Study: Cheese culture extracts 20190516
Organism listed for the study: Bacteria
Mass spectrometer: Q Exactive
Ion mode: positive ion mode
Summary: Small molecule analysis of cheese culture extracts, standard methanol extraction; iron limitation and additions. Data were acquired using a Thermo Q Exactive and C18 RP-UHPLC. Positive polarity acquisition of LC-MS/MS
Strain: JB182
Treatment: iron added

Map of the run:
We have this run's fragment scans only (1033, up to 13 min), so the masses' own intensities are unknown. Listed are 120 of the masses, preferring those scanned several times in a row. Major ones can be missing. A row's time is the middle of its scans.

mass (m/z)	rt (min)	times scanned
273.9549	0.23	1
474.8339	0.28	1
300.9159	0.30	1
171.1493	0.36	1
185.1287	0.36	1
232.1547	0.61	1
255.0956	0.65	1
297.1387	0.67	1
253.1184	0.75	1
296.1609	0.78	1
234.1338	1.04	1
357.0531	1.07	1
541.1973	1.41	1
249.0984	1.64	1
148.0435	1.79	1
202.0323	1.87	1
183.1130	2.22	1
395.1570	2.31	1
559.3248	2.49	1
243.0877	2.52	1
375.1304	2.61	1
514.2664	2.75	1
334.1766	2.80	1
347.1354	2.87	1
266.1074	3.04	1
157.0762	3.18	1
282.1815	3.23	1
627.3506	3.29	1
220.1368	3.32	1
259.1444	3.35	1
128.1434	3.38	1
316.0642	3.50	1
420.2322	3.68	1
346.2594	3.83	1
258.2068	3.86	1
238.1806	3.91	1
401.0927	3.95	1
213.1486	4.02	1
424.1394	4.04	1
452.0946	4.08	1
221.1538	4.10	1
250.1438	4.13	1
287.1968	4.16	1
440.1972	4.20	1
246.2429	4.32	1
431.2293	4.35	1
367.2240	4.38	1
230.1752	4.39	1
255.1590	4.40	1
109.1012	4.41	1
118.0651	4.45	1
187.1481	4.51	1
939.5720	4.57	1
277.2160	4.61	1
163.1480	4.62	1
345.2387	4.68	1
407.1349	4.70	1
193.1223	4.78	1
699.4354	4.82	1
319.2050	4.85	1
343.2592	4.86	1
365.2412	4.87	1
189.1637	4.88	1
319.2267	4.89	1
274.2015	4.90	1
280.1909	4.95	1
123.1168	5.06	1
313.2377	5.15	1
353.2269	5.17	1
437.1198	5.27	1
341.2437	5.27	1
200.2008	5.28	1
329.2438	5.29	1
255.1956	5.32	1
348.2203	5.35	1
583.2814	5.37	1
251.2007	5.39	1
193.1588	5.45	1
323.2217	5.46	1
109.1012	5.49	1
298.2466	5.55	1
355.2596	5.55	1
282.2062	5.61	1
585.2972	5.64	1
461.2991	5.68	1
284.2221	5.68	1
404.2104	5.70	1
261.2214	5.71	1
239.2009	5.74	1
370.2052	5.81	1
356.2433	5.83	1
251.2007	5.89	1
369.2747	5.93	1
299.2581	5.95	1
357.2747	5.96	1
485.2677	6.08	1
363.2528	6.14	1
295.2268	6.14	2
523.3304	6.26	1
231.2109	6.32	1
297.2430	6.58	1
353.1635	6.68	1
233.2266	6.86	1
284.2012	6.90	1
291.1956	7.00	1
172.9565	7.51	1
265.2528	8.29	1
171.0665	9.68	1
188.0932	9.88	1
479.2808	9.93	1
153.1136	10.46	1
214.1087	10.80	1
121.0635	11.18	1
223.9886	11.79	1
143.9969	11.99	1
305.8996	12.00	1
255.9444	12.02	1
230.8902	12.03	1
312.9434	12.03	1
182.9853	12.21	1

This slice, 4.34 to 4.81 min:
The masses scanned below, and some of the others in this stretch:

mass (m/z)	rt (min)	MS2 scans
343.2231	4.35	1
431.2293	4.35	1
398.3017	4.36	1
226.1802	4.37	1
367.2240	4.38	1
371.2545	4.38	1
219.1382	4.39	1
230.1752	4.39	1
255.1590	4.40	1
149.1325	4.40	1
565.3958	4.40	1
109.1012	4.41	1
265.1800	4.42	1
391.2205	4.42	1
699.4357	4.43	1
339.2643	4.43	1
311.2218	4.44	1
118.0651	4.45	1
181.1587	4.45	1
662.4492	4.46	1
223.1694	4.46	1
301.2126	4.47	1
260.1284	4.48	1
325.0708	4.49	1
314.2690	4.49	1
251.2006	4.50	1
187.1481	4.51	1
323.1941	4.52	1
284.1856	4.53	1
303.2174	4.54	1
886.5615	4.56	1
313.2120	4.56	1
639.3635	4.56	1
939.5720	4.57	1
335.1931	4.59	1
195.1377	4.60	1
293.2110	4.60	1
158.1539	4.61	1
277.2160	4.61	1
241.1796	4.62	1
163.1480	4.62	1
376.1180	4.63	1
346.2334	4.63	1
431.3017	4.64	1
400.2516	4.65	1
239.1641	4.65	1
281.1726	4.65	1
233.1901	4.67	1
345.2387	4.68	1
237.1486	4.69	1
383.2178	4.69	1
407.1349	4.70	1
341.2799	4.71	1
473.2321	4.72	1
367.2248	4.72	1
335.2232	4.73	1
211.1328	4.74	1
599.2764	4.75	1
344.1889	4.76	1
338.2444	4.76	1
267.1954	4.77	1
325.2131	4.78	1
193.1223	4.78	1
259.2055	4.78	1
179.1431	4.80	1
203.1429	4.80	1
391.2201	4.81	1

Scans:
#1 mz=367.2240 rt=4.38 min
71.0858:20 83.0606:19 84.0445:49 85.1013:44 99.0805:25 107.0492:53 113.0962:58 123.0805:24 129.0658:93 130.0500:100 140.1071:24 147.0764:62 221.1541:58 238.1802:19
Tentative composition C19H31N2O5+. This scan alone may not settle the call.
Peaks: 71.0858 = C5H11+; 83.0606 = C4H7N2+; 84.0445 = C4H6NO+; 85.1013 = C6H13+; 99.0805 = C6H11O+; 107.0492 = C7H7O+; 113.0962 = C7H13O+; 123.0805 = C8H11O+; 129.0658 = C5H9N2O2+; 130.0500 = C5H8NO3+; 140.1071 = C8H14NO+; 147.0764 = C5H11N2O3+; 221.1541 = C14H21O2+ (loss of C5H10N2O3); 238.1802 = C14H24NO2+ (loss of C5H7NO3)

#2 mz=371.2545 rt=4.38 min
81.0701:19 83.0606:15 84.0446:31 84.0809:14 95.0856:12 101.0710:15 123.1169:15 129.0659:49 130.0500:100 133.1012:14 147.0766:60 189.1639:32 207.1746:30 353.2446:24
C19H35N2O5+; most likely C19H34N2O5 as [M+H]+. No structure assigned. Class: Carboxylic acids and derivatives.
Peaks: 81.0701 = C6H9+; 83.0606 = C4H7N2+; 84.0446 = C4H6NO+; 84.0809 = C5H10N+; 95.0856 = C7H11+; 101.0710 = C4H9N2O+; 123.1169 = C9H15+; 129.0659 = C5H9N2O2+; 130.0500 = C5H8NO3+; 133.1012 = C10H13+; 147.0766 = C5H11N2O3+; 189.1639 = C14H21+ (loss of C5H14N2O5); 207.1746 = C14H23O+ (loss of C5H12N2O4); 353.2446 = C19H33N2O4+ (loss of H2O)
Candidates for C19H34N2O5 [M+H]+, with the chance of each: 11% CCCCCC(=O)CCCCCCCC(=O)NC(CCC(N)=O)C(=O)O (in silico); 3% CCCCC(=O)CCCCCCCCC(=O)NC(CCC(N)=O)C(=O)O (in silico); 86% other

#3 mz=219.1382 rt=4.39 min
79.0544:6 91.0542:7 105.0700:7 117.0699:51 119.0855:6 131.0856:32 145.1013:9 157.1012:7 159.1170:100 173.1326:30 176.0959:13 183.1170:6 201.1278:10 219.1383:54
Composition C14H19O2+; not identified further.
Peaks: 79.0544 = C6H7+ (loss of C8H12O2); 91.0542 = C7H7+ (loss of C7H12O2); 105.0700 = C8H9+ (loss of C6H10O2); 117.0699 = C9H9+ (loss of C5H10O2); 119.0855 = C9H11+ (loss of C5H8O2); 131.0856 = C10H11+ (loss of C4H8O2); 145.1013 = C11H13+ (loss of C3H6O2); 157.1012 = C12H13+ (loss of C2H6O2); 159.1170 = C12H15+ (loss of C2H4O2); 173.1326 = C13H17+ (loss of CH2O2); 183.1170 = C14H15+ (loss of 2 H2O); 201.1278 = C14H17O+ (loss of H2O); 219.1383 = precursor

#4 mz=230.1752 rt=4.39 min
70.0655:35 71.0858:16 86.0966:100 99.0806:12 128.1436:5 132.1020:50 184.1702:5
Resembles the [M+H]+ spectrum of Leu-C7:0 (CCCCCCC(=O)NC(CC(C)C)C(=O)O, m/z 244.1907); the precursor differs by -CH2. Likely C12H23NO3, observed as [M+H]+. Suggests one CH2 fewer (demethylated form or lower homolog). The scaffold is a hypothesis.
Peaks: 71.0858 = C5H11+ (loss of C7H13NO3); 86.0966 = C5H12N+ (loss of C7H12O3); 99.0806 = C6H11O+ (loss of C6H13NO2); 132.1020 = C6H14NO2+ (loss of C6H10O); 184.1702 = C11H22NO+ (loss of CH2O2)

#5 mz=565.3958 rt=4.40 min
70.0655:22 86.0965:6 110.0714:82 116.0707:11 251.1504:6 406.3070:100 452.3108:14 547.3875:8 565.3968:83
C30H53N4O6+; most likely C30H52N4O6 as [M+H]+. No structure assigned.
Peaks: 70.0655 = C4H8N+; 86.0965 = C5H12N+; 110.0714 = C5H8N3+; 116.0707 = C5H10NO2+; 251.1504 = C12H19N4O2+; 406.3070 = C23H40N3O3+ (loss of C7H13NO3); 547.3875 = C30H51N4O5+ (loss of H2O); 565.3968 = precursor

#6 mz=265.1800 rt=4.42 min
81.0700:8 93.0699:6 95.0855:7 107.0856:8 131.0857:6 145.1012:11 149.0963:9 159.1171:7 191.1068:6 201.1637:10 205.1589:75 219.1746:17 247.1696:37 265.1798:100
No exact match. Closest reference: 2-(6-hydroxy-6-methyloctyl)-2H-furan-5-one, CCC(C)(O)CCCCCC1C=CC(=O)O1 ([M+H-H2O]+ 209.1536), shifted by +56.0262 (+C3H4O). That gives C16H25O3+. The formula is firmer than the structure.
Peaks: 81.0700 = C6H9+ (loss of C10H16O3); 93.0699 = C7H9+ (loss of C9H16O3); 95.0855 = C7H11+ (loss of C9H14O3); 107.0856 = C8H11+ (loss of C8H14O3); 131.0857 = C10H11+ (loss of C6H14O3); 145.1012 = C11H13+ (loss of C5H12O3); 149.0963 = C10H13O+ (loss of C6H12O2); 191.1068 = C12H15O2+ (loss of C4H10O); 205.1589 = C14H21O+ (loss of C2H4O2); 219.1746 = C15H23O+ (loss of CH2O2); 247.1696 = C16H23O2+ (loss of H2O); 265.1798 = precursor

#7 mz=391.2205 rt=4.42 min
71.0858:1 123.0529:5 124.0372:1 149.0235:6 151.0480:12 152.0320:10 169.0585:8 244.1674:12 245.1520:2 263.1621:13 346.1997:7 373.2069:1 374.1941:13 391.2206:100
C19H32N2NaO5+; most likely C19H32N2O5 as [M+Na]+. No structure assigned.
Peaks: 71.0858 = C5H11+; 123.0529 = C4H8N2NaO+; 124.0372 = C4H7NNaO2+; 149.0235 = C8H5O3+; 151.0480 = C5H8N2NaO2+; 152.0320 = C5H7NNaO3+; 169.0585 = C5H10N2NaO3+; 244.1674 = C14H23NNaO+ (loss of C5H9NO4); 245.1520 = C14H22NaO2+ (loss of C5H10N2O3); 263.1621 = C14H24NaO3+ (loss of C5H8N2O2); 346.1997 = C18H29NNaO4+ (loss of CH3NO); 374.1941 = C19H29NNaO5+ (loss of NH3); 391.2206 = precursor

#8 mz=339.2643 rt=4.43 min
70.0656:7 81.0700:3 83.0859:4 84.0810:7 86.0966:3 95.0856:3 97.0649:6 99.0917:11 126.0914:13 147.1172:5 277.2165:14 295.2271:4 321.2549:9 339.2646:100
Tentative composition C19H35N2O3+.
Peaks: 70.0656 = C4H8N+; 81.0700 = C6H9+; 83.0859 = C6H11+; 84.0810 = C5H10N+; 86.0966 = C5H12N+; 95.0856 = C7H11+; 97.0649 = C6H9O+; 99.0917 = C5H11N2+; 126.0914 = C7H12NO+; 147.1172 = C11H15+ (loss of C8H20N2O3); 277.2165 = C18H29O2+ (loss of CH6N2O); 295.2271 = C18H31O3+ (loss of CH4N2); 321.2549 = C19H33N2O2+ (loss of H2O); 339.2646 = precursor

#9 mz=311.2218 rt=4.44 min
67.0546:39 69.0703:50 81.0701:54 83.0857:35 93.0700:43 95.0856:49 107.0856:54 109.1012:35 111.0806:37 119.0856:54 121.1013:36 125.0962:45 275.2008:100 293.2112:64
Composition C18H31O4+; not identified further. Class: Fatty Acyls.
Peaks: 67.0546 = C5H7+; 69.0703 = C5H9+; 81.0701 = C6H9+; 83.0857 = C6H11+; 93.0700 = C7H9+; 95.0856 = C7H11+; 107.0856 = C8H11+; 109.1012 = C8H13+; 111.0806 = C7H11O+; 119.0856 = C9H11+ (loss of C9H20O4); 121.1013 = C9H13+ (loss of C9H18O4); 125.0962 = C8H13O+ (loss of C10H18O3); 275.2008 = C18H27O2+ (loss of 2 H2O); 293.2112 = C18H29O3+ (loss of H2O)

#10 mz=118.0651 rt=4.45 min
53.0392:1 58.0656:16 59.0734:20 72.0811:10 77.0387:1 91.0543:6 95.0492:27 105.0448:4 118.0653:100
Composition C8H8N+; not identified further.

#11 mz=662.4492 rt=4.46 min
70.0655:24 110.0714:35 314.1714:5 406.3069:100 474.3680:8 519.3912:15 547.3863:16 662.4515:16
Tentative composition C35H60N5O7+.
Peaks: 70.0655 = C4H8N+; 110.0714 = C5H8N3+; 314.1714 = C14H24N3O5+; 406.3069 = C23H40N3O3+; 519.3912 = C29H51N4O4+ (loss of C6H9NO3); 547.3863 = C30H51N4O5+ (loss of C5H9NO2); 662.4515 = precursor

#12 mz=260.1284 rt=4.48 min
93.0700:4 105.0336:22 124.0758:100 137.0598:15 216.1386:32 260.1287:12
Composition C15H18NO3+; not identified further.
Peaks: 93.0700 = C7H9+ (loss of C8H9NO3); 105.0336 = C7H5O+ (loss of C8H13NO2); 124.0758 = C7H10NO+ (loss of C8H8O2); 137.0598 = C8H9O2+ (loss of C7H9NO); 216.1386 = C14H18NO+ (loss of CO2); 260.1287 = precursor

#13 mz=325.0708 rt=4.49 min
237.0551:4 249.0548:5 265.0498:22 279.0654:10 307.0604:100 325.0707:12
Composition C18H13O6+; not identified further.
Peaks: 237.0551 = C15H9O3+ (loss of C3H4O3); 249.0548 = C16H9O3+ (loss of C2H4O3); 265.0498 = C16H9O4+ (loss of C2H4O2); 279.0654 = C17H11O4+ (loss of CH2O2); 307.0604 = C18H11O5+ (loss of H2O); 325.0707 = precursor

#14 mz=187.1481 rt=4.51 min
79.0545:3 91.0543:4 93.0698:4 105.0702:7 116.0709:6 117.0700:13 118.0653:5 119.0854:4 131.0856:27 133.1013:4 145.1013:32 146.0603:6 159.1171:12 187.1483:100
Composition C14H19+; not identified further.
Peaks: 79.0545 = C6H7+ (loss of C8H12); 91.0543 = C7H7+ (loss of C7H12); 93.0698 = C7H9+ (loss of C7H10); 105.0702 = C8H9+ (loss of C6H10); 117.0700 = C9H9+ (loss of C5H10); 119.0854 = C9H11+ (loss of C5H8); 131.0856 = C10H11+ (loss of C4H8); 133.1013 = C10H13+ (loss of C4H6); 145.1013 = C11H13+ (loss of C3H6); 159.1171 = C12H15+ (loss of C2H4); 187.1483 = precursor

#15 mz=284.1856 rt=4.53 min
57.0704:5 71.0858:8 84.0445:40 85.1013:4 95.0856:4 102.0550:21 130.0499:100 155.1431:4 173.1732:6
Likely Glu-C10:0, CCCCCCCCCC(=O)NC(CCC(=O)O)C(=O)O (C15H27NO5, [M+H-H2O]+).
Peaks: 57.0704 = C4H9+; 71.0858 = C5H11+; 84.0445 = C4H6NO+; 85.1013 = C6H13+ (loss of C9H13NO4); 95.0856 = C7H11+ (loss of C8H15NO4); 102.0550 = C4H8NO2+ (loss of C11H18O2); 130.0499 = C5H8NO3+ (loss of C10H18O); 155.1431 = C10H19O+ (loss of C5H7NO3)
Candidates for C15H27NO5 [M+H-H2O]+, with the chance of each: 90% Glu-C10:0, CCCCCCCCCC(=O)NC(CCC(=O)O)C(=O)O; 10% other

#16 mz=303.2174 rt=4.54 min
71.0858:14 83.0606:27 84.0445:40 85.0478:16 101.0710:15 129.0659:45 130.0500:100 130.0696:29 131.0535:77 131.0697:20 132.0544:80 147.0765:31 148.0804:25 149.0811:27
Fragments with one fitting formula: 149.0811 C6H13O4+, 101.0710 C4H9N2O+, 84.0445 C4H6NO+, 83.0606 C4H7N2+, 71.0858 C5H11+. Often a marker: 84.0445 (glutamate or glutamine fragment); isomers are possible. Formula: undetermined. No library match.

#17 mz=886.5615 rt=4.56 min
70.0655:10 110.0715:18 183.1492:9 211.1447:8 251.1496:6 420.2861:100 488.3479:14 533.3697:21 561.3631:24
Fragments with one fitting formula: 110.0715 C5H8N3+, 70.0655 C4H8N+. Often a marker: 110.0715 (histidine immonium); isomers are possible. Formula: undetermined. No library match.

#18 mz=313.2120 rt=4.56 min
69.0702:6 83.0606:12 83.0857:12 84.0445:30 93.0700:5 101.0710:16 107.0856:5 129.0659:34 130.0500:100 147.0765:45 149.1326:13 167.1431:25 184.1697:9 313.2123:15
Composition C16H29N2O4+; not identified further. Class: Carboxylic acids and derivatives.
Peaks: 69.0702 = C5H9+; 83.0606 = C4H7N2+; 83.0857 = C6H11+; 84.0445 = C4H6NO+; 93.0700 = C7H9+; 101.0710 = C4H9N2O+; 107.0856 = C8H11+; 129.0659 = C5H9N2O2+ (loss of C11H20O2); 130.0500 = C5H8NO3+ (loss of C11H21NO); 147.0765 = C5H11N2O3+ (loss of C11H18O); 149.1326 = C11H17+ (loss of C5H12N2O4); 167.1431 = C11H19O+ (loss of C5H10N2O3); 184.1697 = C11H22NO+ (loss of C5H7NO3); 313.2123 = precursor

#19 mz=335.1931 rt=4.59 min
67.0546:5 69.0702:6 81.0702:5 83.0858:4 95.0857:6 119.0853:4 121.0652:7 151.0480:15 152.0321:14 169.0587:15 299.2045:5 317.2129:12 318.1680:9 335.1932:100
Fragments with one fitting formula: 121.0652 C8H9O+, 119.0853 C9H11+, 95.0857 C7H11+, 83.0858 C6H11+, 81.0702 C6H9+, 69.0702 C5H9+, 67.0546 C5H7+. Formula: undetermined. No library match.

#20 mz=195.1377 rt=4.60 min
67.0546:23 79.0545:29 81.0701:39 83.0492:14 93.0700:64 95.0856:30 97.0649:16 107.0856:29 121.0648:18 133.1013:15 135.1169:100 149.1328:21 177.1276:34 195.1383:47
Putatively Dihydrojasmonic Acid (C12H20O3, [M+H-H2O]+): CCCCCC1C(=O)CCC1CC(=O)O.
Peaks: 67.0546 = C5H7+ (loss of C7H12O2); 79.0545 = C6H7+ (loss of C6H12O2); 81.0701 = C6H9+ (loss of C6H10O2); 83.0492 = C5H7O+ (loss of C7H12O); 93.0700 = C7H9+ (loss of C5H10O2); 95.0856 = C7H11+ (loss of C5H8O2); 97.0649 = C6H9O+ (loss of C6H10O); 107.0856 = C8H11+ (loss of C4H8O2); 121.0648 = C8H9O+ (loss of C4H10O); 133.1013 = C10H13+ (loss of C2H6O2); 135.1169 = C10H15+ (loss of C2H4O2); 149.1328 = C11H17+ (loss of CH2O2); 177.1276 = C12H17O+ (loss of H2O); 195.1383 = precursor

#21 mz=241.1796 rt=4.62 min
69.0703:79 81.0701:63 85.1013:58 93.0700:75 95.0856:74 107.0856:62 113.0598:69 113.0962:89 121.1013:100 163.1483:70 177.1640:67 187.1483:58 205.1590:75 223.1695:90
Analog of 2-(7-hydroxy-6-methyloctyl)-2H-furan-5-one (CC(O)C(C)CCCCCC1C=CC(=O)O1); mass difference +14.0157, +CH2. Formula C14H24O3, [M+H]+. Treat the relationship as a lead only.
Peaks: 69.0703 = C5H9+ (loss of C9H16O3); 81.0701 = C6H9+ (loss of C8H16O3); 93.0700 = C7H9+ (loss of C7H16O3); 95.0856 = C7H11+ (loss of C7H14O3); 107.0856 = C8H11+ (loss of C6H14O3); 121.1013 = C9H13+ (loss of C5H12O3); 163.1483 = C12H19+ (loss of C2H6O3); 177.1640 = C13H21+ (loss of CH2O2 + H2O); 187.1483 = C14H19+ (loss of 3 H2O); 205.1590 = C14H21O+ (loss of 2 H2O); 223.1695 = C14H23O2+ (loss of H2O)

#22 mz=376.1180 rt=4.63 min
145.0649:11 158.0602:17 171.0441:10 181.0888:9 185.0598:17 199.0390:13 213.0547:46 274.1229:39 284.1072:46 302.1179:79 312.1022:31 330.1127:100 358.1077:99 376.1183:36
Composition C22H18NO5+; not identified further.
Peaks: 145.0649 = C10H9O+; 158.0602 = C10H8NO+; 171.0441 = C11H7O2+; 185.0598 = C12H9O2+ (loss of C10H9NO3); 199.0390 = C12H7O3+ (loss of C10H11NO2); 213.0547 = C13H9O3+ (loss of C9H9NO2); 274.1229 = C19H16NO+ (loss of C3H2O4); 284.1072 = C20H14NO+ (loss of C2H4O4); 302.1179 = C20H16NO2+ (loss of C2H2O3); 312.1022 = C21H14NO2+ (loss of CH2O2 + H2O); 330.1127 = C21H16NO3+ (loss of CH2O2); 358.1077 = C22H16NO4+ (loss of H2O); 376.1183 = precursor

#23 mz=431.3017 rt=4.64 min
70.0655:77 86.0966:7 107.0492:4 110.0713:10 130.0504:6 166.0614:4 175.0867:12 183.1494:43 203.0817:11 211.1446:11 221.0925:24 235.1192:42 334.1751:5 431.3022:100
Tentative composition C24H39N4O3+.
Peaks: 70.0655 = C4H8N+; 86.0966 = C5H12N+; 107.0492 = C7H7O+; 110.0713 = C5H8N3+; 130.0504 = C5H8NO3+; 166.0614 = C7H8N3O2+; 175.0867 = C10H11N2O+; 183.1494 = C10H19N2O+; 203.0817 = C11H11N2O2+; 211.1446 = C11H19N2O2+; 221.0925 = C11H13N2O3+; 235.1192 = C11H15N4O2+ (loss of C13H24O); 431.3022 = precursor

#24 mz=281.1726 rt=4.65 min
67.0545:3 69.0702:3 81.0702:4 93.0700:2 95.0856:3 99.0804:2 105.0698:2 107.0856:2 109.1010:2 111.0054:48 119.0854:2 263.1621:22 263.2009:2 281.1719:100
Tentative composition C14H26NaO4+. This spectrum alone may not be enough to confirm it.
Peaks: 67.0545 = C5H7+; 69.0702 = C5H9+; 81.0702 = C6H9+; 93.0700 = C7H9+; 95.0856 = C7H11+ (loss of C7H15NaO4); 99.0804 = C6H11O+ (loss of C8H15NaO3); 105.0698 = C8H9+; 107.0856 = C8H11+; 109.1010 = C8H13+ (loss of C6H13NaO4); 111.0054 = C3H4NaO3+ (loss of C11H22O); 119.0854 = C9H11+; 263.1621 = C14H24NaO3+ (loss of H2O); 281.1719 = precursor

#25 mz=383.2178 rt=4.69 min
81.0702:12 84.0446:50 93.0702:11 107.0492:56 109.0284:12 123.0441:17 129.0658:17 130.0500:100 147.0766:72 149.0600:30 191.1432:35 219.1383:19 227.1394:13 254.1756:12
Precursor loses C5H7NO3 to 254.1756. Candidate ion formulas, none certain: C19H31N2O6+, score 0.76. Top candidate: [M+H]+ of C19H30N2O6. Under C19H31N2O6+: fragment formulas: 254.1756 C14H24NO3+, 227.1394 C11H19N2O3+, 219.1383 C14H19O2+, 191.1432 C13H19O+, 149.0600 C9H9O2+, 147.0766 C5H11N2O3+, 130.0500 C5H8NO3+, 129.0658 C5H9N2O2+, 123.0441 C7H7O2+, 109.0284 C6H5O2+, 107.0492 C7H7O+, 93.0702 C7H9+, 84.0446 C4H6NO+, 81.0702 C6H9+. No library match. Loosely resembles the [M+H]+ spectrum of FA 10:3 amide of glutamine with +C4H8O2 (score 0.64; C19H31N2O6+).

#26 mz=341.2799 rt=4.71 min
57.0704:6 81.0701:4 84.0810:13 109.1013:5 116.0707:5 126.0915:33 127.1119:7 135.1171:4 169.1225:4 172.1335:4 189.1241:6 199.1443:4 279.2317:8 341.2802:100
Composition C19H37N2O3+; not identified further. This scan alone may not settle the call.
Peaks: 57.0704 = C4H9+; 81.0701 = C6H9+; 84.0810 = C5H10N+; 109.1013 = C8H13+; 116.0707 = C5H10NO2+; 126.0915 = C7H12NO+; 127.1119 = C8H15O+; 135.1171 = C10H15+; 169.1225 = C10H17O2+ (loss of C9H20N2O); 172.1335 = C9H18NO2+ (loss of C10H19NO); 189.1241 = C8H17N2O3+ (loss of C11H20); 199.1443 = C10H19N2O2+ (loss of C9H18O); 279.2317 = C18H31O2+ (loss of CH6N2O); 341.2802 = precursor

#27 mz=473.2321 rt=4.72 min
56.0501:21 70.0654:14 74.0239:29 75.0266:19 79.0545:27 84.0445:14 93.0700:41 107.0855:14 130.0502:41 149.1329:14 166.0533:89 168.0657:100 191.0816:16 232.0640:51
Candidate ion formulas, none certain: C22H37N2O7S+, score 0.68. Under C22H37N2O7S+: peaks explained: 232.0640 C9H14NO4S+, 191.0816 C10H11N2O2+, 168.0657 C8H10NO3+, 166.0533 C5H12NO3S+, 149.1329 C11H17+, 130.0502 C5H8NO3+, 107.0855 C8H11+, 93.0700 C7H9+, 84.0445 C4H6NO+, 79.0545 C6H7+, 75.0266 C3H7S+, 74.0239 C2H4NO2+, 70.0654 C4H8N+, 56.0501 C3H6N+. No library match.

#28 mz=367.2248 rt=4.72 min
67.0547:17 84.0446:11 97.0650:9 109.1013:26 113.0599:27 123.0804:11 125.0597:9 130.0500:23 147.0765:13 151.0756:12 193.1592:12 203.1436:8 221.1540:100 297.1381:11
Tentative composition C22H32NaO3+.
Peaks: 67.0547 = C5H7+; 97.0650 = C6H9O+; 109.1013 = C8H13+; 113.0599 = C6H9O2+; 123.0804 = C8H11O+; 125.0597 = C7H9O2+; 151.0756 = C9H11O2+; 193.1592 = C13H21O+ (loss of C9H11NaO2); 203.1436 = C14H19O+ (loss of C8H13NaO2); 221.1540 = C14H21O2+ (loss of C8H11NaO)
Candidates for C22H32O3 [M+Na]+, with the chance of each: 10% Testosterone propionate, CCC(=O)OC1CCC2C3CCC4=CC(=O)CCC4(C)C3CCC12C; 7% Medrysone, CC(=O)C1CCC2C3CC(C)C4=CC(=O)CCC4(C)C3C(O)CC12C; 83% other

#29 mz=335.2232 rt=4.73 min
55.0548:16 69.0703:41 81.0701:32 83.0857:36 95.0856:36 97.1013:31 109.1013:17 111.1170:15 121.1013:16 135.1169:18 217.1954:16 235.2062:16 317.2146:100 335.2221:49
Fragments with one fitting formula: 135.1169 C10H15+, 121.1013 C9H13+, 111.1170 C8H15+, 109.1013 C8H13+, 97.1013 C7H13+, 95.0856 C7H11+, 83.0857 C6H11+, 81.0701 C6H9+, 69.0703 C5H9+, 55.0548 C4H7+. Formula: undetermined. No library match.

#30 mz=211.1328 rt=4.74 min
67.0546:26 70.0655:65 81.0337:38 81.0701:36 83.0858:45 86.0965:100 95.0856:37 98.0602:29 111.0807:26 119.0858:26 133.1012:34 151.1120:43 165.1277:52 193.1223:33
Precursor loses H2O to 193.1223, CH2O2 to 165.1277, C2H4O2 to 151.1120. Fragments with one fitting formula: 165.1277 C11H17O+, 151.1120 C10H15O+, 133.1012 C10H13+, 119.0858 C9H11+, 111.0807 C7H11O+, 95.0856 C7H11+, 86.0965 C5H12N+, 83.0858 C6H11+, 81.0701 C6H9+, 81.0337 C5H5O+, 67.0546 C5H7+. Often a marker: 86.0965 (leucine or isoleucine immonium); isomers are possible. Formula: undetermined. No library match.

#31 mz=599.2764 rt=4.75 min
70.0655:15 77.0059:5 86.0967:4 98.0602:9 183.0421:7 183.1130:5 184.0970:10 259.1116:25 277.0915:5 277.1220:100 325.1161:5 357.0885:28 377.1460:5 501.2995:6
Fragments with one fitting formula: 98.0602 C5H8NO+, 70.0655 C4H8N+. Often a marker: 70.0655 (proline immonium); isomers are possible. Candidate ion formulas, none certain: C25H48N2O10PS+, score 0.32. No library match.

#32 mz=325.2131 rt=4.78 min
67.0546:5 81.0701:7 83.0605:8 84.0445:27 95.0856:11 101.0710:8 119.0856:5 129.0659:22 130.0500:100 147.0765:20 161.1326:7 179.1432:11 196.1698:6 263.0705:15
C17H29N2O4+; most likely C17H28N2O4 as [M+H]+. No structure assigned.
Peaks: 67.0546 = C5H7+; 81.0701 = C6H9+; 83.0605 = C4H7N2+; 84.0445 = C4H6NO+; 95.0856 = C7H11+; 101.0710 = C4H9N2O+; 119.0856 = C9H11+; 129.0659 = C5H9N2O2+ (loss of C12H20O2); 130.0500 = C5H8NO3+ (loss of C12H21NO); 147.0765 = C5H11N2O3+ (loss of C12H18O); 161.1326 = C12H17+ (loss of C5H12N2O4); 179.1432 = C12H19O+ (loss of C5H10N2O3); 196.1698 = C12H22NO+ (loss of C5H7NO3)

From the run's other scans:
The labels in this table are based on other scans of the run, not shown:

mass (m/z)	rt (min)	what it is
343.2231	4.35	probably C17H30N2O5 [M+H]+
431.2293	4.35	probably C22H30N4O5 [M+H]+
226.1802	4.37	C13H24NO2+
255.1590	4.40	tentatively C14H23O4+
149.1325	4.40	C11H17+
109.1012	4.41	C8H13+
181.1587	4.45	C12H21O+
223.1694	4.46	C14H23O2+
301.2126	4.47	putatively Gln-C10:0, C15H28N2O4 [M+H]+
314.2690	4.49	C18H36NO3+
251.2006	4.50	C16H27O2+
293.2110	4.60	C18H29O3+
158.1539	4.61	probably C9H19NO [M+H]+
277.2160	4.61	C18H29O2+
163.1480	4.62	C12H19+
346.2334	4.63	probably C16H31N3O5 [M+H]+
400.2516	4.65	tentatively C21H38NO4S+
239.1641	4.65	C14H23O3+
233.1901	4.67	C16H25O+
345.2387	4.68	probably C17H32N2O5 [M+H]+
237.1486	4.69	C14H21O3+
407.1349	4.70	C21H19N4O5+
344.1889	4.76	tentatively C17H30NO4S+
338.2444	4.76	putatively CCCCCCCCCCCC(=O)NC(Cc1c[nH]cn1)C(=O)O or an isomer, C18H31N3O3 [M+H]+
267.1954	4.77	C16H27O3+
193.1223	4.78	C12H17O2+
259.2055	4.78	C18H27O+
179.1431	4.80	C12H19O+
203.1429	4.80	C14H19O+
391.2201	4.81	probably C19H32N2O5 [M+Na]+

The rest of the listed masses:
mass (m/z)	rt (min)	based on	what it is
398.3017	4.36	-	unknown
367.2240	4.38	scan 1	tentatively C19H31N2O5+
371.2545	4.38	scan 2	probably C19H34N2O5 [M+H]+
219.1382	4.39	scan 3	C14H19O2+
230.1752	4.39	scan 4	probably C12H23NO3 [M+H]+
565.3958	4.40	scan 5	probably C30H52N4O6 [M+H]+
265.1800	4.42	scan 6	C16H25O3+
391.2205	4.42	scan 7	probably C19H32N2O5 [M+Na]+
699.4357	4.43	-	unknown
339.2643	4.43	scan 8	tentatively C19H35N2O3+
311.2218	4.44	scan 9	C18H31O4+
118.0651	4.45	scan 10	probably C8H8N+
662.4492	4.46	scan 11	tentatively C35H60N5O7+
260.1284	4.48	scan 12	C15H18NO3+
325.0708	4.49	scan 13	C18H13O6+
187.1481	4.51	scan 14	C14H19+
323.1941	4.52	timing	probably [M+Na]+ of the molecule that gives 301.2126 (putatively Gln-C10:0)
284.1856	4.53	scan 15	likely Glu-C10:0, C15H27NO5 [M+H-H2O]+
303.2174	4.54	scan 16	unknown
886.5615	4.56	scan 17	unknown
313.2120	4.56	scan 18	C16H29N2O4+
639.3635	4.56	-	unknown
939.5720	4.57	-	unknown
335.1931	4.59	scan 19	unknown
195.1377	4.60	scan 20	putatively Dihydrojasmonic Acid, C12H20O3 [M+H-H2O]+
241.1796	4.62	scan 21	probably C14H24O3 [M+H]+
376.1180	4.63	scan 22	C22H18NO5+
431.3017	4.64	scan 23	tentatively C24H39N4O3+
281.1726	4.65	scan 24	tentatively C14H26NaO4+
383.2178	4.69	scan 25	unknown
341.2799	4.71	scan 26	probably C19H37N2O3+
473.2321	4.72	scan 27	unknown
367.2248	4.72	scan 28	tentatively C22H32NaO3+
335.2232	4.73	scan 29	unknown
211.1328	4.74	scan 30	unknown
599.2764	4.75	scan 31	unknown
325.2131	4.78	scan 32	probably C17H28N2O4 [M+H]+

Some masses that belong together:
- At 4.47 min, 2 masses probably come from one molecule, putatively Gln-C10:0 (C15H28N2O4): 301.2126 [M+H]+ and 323.1941 [M+Na]+.